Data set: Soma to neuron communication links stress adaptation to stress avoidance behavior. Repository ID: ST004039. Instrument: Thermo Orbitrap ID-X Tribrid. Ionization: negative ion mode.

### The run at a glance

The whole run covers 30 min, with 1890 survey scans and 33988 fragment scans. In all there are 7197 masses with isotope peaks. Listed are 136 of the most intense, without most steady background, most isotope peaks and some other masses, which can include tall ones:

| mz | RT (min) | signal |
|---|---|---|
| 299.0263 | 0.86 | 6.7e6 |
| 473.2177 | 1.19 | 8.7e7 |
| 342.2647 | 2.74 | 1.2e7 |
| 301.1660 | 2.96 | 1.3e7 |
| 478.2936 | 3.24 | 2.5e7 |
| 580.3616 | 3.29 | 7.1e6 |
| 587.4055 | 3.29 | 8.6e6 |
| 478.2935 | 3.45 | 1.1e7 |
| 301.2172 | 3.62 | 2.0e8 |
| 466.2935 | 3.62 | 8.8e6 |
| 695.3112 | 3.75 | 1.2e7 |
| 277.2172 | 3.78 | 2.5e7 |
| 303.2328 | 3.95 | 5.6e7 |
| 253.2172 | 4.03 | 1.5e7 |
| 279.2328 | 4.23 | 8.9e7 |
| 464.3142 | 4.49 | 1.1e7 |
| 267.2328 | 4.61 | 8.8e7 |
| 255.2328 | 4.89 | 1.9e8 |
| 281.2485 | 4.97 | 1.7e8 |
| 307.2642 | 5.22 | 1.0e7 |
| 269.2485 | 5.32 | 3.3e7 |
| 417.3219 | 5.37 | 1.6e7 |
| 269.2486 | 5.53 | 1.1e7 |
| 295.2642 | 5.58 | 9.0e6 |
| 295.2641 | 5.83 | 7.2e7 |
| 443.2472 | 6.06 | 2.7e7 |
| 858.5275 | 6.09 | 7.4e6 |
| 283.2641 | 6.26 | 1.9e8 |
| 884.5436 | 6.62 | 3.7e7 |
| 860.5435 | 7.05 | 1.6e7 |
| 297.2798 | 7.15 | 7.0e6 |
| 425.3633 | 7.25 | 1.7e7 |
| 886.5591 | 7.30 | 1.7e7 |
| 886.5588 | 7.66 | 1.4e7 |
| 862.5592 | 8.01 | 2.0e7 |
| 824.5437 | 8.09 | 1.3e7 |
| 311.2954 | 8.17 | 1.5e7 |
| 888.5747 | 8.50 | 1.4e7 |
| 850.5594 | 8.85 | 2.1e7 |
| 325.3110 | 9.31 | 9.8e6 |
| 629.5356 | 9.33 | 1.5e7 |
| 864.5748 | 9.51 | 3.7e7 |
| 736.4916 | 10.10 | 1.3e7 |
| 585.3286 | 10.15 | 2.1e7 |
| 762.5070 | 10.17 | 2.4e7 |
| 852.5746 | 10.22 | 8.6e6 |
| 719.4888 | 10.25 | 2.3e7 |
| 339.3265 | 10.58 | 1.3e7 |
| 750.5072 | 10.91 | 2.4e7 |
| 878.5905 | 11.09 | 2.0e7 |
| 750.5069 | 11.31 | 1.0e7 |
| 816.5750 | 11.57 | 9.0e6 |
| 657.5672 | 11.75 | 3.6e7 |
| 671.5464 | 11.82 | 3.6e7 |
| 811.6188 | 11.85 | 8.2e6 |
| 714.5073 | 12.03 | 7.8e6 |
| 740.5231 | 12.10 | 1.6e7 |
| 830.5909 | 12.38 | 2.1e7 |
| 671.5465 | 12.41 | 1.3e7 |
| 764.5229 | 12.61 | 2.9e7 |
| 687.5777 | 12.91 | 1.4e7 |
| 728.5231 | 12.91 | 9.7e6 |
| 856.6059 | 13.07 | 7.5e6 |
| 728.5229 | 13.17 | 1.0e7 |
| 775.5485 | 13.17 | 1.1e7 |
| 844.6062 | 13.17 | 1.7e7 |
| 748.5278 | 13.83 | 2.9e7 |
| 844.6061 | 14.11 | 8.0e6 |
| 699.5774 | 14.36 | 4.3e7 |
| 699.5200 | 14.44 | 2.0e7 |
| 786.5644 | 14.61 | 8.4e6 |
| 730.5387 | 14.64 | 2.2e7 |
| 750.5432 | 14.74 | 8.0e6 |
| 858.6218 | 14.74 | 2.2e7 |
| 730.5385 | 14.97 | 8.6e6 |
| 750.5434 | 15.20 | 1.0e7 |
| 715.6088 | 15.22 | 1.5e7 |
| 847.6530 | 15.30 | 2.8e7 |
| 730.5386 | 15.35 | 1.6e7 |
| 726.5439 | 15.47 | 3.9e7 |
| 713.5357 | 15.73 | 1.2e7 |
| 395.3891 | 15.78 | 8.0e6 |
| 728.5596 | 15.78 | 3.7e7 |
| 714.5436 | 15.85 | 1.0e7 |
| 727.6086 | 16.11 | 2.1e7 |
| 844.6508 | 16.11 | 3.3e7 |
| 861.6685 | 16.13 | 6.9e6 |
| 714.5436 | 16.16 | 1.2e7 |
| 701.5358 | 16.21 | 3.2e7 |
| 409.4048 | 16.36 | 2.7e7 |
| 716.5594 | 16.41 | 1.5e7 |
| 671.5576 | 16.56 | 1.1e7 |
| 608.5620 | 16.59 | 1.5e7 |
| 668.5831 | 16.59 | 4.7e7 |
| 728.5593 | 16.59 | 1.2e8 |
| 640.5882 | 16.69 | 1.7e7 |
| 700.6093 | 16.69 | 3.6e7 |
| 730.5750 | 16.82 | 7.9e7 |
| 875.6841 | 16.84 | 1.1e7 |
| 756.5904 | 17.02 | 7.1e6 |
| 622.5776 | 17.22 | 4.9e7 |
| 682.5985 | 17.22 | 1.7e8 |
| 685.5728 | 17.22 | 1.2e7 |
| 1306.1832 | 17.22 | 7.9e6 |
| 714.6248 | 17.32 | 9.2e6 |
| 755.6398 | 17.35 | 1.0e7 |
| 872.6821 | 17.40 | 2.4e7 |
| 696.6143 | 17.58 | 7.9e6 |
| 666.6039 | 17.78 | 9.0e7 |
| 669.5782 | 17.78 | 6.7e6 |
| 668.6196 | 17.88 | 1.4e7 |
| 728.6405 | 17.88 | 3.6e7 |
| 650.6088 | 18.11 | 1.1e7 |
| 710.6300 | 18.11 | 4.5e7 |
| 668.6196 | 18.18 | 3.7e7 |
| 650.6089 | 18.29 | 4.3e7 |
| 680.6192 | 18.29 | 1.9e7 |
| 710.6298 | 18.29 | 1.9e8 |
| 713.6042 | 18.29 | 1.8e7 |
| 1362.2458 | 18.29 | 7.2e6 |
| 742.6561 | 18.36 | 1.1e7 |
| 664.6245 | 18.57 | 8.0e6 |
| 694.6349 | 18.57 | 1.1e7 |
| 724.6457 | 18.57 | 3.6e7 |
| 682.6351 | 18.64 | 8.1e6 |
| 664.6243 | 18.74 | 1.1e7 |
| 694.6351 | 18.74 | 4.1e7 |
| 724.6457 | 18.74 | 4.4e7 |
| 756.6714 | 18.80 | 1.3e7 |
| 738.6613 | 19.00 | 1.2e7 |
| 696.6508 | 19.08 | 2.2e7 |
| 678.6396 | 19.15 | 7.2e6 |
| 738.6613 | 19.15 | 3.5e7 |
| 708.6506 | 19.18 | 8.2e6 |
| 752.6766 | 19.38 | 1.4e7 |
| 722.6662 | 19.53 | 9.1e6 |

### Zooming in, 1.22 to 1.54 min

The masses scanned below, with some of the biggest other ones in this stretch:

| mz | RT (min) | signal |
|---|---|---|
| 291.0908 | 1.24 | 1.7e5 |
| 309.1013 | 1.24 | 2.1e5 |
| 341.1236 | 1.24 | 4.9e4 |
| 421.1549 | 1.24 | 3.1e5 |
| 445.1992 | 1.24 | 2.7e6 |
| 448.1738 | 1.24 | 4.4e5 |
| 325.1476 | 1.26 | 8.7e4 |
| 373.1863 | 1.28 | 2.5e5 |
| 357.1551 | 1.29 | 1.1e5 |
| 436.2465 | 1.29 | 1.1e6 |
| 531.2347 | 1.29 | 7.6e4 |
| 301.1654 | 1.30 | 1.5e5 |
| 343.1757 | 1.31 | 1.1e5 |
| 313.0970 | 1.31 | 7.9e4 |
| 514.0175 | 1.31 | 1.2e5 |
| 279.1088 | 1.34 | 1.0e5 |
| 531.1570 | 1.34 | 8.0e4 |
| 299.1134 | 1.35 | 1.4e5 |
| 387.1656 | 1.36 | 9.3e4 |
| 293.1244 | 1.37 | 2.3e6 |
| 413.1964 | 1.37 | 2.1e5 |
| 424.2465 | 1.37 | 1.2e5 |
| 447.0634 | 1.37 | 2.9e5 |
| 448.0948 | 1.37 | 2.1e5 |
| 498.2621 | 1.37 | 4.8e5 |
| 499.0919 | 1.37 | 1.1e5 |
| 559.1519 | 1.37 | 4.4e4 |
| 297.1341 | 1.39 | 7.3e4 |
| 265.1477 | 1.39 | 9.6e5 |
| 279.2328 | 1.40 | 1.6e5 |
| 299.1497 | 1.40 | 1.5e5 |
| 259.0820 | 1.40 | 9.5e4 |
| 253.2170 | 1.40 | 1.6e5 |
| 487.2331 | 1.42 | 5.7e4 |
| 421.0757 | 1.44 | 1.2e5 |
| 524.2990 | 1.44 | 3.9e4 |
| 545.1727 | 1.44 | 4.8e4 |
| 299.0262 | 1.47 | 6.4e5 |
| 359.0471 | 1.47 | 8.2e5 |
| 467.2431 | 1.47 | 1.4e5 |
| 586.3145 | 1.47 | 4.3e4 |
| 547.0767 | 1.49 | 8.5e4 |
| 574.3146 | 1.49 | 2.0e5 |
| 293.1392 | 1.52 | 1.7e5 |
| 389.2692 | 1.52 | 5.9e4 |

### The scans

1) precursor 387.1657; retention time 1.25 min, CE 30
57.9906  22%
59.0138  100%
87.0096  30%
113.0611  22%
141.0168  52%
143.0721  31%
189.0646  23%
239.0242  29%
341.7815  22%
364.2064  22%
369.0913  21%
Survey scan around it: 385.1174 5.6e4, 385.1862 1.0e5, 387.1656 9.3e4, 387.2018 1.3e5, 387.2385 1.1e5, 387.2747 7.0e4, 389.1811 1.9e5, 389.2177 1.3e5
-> Composition C18H27O9-; not identified further. A better scan would help confirm this. The spectrum may be mixed.

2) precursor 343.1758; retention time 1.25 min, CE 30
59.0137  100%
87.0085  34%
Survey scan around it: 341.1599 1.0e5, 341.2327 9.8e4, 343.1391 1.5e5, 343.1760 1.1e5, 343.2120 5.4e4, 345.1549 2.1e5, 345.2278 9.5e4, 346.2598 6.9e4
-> Composition C17H27O7-; not identified further. Estimated probability 0.97.
Peak assignments: 87.0085: C3H3O3-; 59.0137: C2H3O2-

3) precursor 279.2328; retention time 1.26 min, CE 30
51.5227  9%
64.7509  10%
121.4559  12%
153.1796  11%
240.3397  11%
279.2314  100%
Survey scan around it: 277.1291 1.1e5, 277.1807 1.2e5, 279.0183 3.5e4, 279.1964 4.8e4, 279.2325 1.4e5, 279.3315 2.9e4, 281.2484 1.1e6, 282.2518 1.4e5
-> Best ion formula, uncertain: C18H31O2-. A better scan would help confirm this.

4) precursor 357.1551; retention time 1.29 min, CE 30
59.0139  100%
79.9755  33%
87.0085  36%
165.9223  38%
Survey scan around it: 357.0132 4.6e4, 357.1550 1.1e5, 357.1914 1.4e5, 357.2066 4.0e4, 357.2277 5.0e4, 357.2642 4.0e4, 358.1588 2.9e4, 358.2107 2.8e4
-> Composition C17H25O8-; not identified further. Estimated probability 0.91.
Peak assignments: 87.0085: C3H3O3-; 59.0139: C2H3O2-

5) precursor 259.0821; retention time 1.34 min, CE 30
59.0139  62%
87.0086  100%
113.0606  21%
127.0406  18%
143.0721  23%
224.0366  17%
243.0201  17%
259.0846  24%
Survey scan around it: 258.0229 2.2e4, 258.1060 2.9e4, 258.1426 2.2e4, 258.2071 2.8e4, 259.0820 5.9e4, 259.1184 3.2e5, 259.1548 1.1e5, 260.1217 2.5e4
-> Composition C11H15O7-; not identified further. Estimated probability 0.99.
Peak assignments: 259.0846: C11H15O7- (precursor); 143.0721: C7H11O3-; 127.0406: C6H7O3-; 113.0606: C6H9O2-; 87.0086: C3H3O3-; 59.0139: C2H3O2-

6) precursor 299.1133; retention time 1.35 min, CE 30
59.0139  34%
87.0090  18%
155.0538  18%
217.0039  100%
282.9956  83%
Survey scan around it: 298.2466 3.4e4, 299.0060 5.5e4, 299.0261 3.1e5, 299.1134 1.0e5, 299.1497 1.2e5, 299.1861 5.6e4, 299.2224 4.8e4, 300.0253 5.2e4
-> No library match. No formula scored well. The spectrum may be mixed.

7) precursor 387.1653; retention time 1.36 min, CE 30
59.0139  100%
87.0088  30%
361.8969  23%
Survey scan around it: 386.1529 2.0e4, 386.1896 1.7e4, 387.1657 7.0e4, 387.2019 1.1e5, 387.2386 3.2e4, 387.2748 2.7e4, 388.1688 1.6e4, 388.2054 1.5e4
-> Best ion formula, uncertain: C18H27O9-. Estimated probability 0.82. The spectrum may be mixed.
Peak assignments: 87.0088: C3H3O3-; 59.0139: C2H3O2-

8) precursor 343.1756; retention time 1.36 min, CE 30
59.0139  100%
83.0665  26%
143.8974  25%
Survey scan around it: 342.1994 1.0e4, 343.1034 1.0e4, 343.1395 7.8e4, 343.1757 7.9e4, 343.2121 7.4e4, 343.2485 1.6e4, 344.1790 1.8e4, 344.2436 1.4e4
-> Best ion formula, uncertain: C17H27O7-. Estimated probability 0.85. The spectrum may be mixed.
Peak assignments: 59.0139: C2H3O2-

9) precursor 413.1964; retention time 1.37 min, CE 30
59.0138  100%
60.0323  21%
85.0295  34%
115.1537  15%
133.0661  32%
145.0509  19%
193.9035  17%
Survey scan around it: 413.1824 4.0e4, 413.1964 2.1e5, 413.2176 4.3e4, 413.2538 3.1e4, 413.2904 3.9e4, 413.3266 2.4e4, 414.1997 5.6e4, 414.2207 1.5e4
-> Best ion formula, uncertain: C24H29O6-. A better scan would help confirm this. Estimated probability 0.88.
Peak assignments: 145.0509: C6H9O4-; 133.0661: C9H9O-; 85.0295: C4H5O2-; 59.0138: C2H3O2-

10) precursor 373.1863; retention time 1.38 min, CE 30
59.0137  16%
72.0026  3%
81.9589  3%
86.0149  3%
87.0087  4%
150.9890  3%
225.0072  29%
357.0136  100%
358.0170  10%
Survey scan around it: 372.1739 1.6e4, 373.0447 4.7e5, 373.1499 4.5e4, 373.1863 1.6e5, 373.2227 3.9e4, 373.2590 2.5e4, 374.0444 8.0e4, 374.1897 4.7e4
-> Composition C18H29O8-; not identified further. A better scan would help confirm this. Much of the strong signal is not assigned to this ion. The spectrum may be mixed.

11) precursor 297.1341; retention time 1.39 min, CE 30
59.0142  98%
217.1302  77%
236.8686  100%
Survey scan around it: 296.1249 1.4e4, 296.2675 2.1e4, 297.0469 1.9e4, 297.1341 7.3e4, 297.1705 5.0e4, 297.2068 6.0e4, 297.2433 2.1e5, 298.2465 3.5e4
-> Best ion formula, uncertain: C15H21O6-. A better scan would help confirm this. The spectrum may be mixed.

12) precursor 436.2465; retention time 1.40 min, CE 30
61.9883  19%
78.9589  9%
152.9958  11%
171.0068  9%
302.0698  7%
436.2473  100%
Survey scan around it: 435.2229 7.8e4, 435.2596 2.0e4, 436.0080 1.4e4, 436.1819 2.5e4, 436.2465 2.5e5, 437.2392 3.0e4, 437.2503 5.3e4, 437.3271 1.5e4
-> Best ion formula, uncertain: C20H39NO7P-. Estimated probability 0.73.
Peak assignments: 436.2473: C20H39NO7P- (precursor); 171.0068: C3H8O6P-; 152.9958: C3H6O5P-; 78.9589: O3P-

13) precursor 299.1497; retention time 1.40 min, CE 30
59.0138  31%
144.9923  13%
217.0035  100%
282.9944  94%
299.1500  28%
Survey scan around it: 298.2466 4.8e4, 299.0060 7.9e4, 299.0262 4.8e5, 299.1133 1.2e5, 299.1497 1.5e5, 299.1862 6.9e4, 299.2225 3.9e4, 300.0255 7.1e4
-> Composition C15H23O6-; not identified further. This ion alone may not settle the call. The spectrum may be mixed.

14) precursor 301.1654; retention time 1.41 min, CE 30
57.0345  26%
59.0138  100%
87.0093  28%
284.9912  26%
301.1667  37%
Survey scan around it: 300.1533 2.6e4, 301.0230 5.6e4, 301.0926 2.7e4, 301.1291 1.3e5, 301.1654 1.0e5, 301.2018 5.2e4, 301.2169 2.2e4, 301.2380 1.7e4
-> Composition C15H25O6-; not identified further. Estimated probability 0.99.
Peak assignments: 301.1667: C15H25O6- (precursor); 87.0093: C3H3O3-; 59.0138: C2H3O2-; 57.0345: C3H5O-

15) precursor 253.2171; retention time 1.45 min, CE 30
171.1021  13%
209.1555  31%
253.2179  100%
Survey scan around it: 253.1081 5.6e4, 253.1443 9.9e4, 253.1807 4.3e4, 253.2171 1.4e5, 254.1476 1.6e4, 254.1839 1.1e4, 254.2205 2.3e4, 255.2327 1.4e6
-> Composition C16H29O2-; not identified further. Estimated probability 1.00. Class: Fatty Acyls. Possibly formed in the source.
Peak assignments: 253.2179: C16H29O2- (precursor); 209.1555: C13H21O2- (loss of C3H8)

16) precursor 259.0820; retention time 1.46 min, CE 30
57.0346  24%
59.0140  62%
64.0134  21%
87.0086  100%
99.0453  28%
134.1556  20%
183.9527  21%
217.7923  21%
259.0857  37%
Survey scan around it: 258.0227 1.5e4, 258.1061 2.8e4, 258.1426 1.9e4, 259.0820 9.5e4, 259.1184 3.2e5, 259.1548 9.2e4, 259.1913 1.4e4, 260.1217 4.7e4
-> Composition C11H15O7-; not identified further. Estimated probability 0.99.
Peak assignments: 99.0453: C5H7O2-; 87.0086: C3H3O3-; 59.0140: C2H3O2-; 57.0346: C3H5O-

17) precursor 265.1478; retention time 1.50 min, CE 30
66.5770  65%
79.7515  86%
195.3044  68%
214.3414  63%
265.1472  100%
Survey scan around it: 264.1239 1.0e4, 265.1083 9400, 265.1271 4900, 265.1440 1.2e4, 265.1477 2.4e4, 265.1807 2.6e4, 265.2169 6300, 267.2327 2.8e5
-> Composition C12H25O4S-; not identified further. A better scan would help confirm this. Much of the strong signal is not assigned to this ion. The spectrum may be mixed.

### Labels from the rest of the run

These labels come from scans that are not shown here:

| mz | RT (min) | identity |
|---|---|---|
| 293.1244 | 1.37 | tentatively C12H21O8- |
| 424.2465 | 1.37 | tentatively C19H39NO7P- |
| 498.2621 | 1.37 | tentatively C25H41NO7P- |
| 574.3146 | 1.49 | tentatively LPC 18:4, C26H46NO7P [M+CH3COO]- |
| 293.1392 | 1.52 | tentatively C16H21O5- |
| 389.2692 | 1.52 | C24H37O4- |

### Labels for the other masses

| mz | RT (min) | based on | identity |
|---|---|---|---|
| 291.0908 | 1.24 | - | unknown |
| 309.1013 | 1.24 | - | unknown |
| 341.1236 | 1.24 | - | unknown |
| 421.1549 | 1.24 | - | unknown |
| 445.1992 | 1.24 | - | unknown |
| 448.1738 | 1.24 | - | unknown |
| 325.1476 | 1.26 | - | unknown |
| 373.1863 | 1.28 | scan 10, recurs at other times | probably C18H29O8- (the spectrum may be mixed) (perhaps background, or a peak's tail) |
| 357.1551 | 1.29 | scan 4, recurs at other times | C17H25O8- (perhaps background, or a peak's tail) |
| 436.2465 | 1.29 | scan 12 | tentatively C20H39NO7P- |
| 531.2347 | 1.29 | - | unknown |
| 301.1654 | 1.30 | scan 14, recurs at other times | C15H25O6- (perhaps background, or a peak's tail) |
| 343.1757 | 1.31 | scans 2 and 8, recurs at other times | C17H27O7- (perhaps background, or a peak's tail) |
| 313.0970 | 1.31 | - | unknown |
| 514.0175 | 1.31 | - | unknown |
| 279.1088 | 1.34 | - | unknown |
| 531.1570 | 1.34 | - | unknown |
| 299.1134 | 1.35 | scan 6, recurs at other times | unknown (perhaps background, or a peak's tail) |
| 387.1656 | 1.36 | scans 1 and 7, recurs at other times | probably C18H27O9- (the spectrum may be mixed) (perhaps background, or a peak's tail) |
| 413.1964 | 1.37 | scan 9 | tentatively C24H29O6- |
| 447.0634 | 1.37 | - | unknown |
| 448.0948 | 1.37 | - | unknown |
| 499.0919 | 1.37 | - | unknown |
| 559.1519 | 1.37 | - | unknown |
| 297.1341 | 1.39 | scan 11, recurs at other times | tentatively C15H21O6- (the spectrum may be mixed) (perhaps background, or a peak's tail) |
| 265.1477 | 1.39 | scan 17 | probably C12H25O4S- (the spectrum may be mixed) |
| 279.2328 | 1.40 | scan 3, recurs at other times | tentatively C18H31O2- (perhaps background, or a peak's tail) |
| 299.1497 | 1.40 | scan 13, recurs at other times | probably C15H23O6- (the spectrum may be mixed) (perhaps background, or a peak's tail) |
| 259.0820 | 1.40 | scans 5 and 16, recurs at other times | C11H15O7- (perhaps background, or a peak's tail) |
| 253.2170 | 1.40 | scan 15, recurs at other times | C16H29O2- (perhaps background, or a peak's tail) |
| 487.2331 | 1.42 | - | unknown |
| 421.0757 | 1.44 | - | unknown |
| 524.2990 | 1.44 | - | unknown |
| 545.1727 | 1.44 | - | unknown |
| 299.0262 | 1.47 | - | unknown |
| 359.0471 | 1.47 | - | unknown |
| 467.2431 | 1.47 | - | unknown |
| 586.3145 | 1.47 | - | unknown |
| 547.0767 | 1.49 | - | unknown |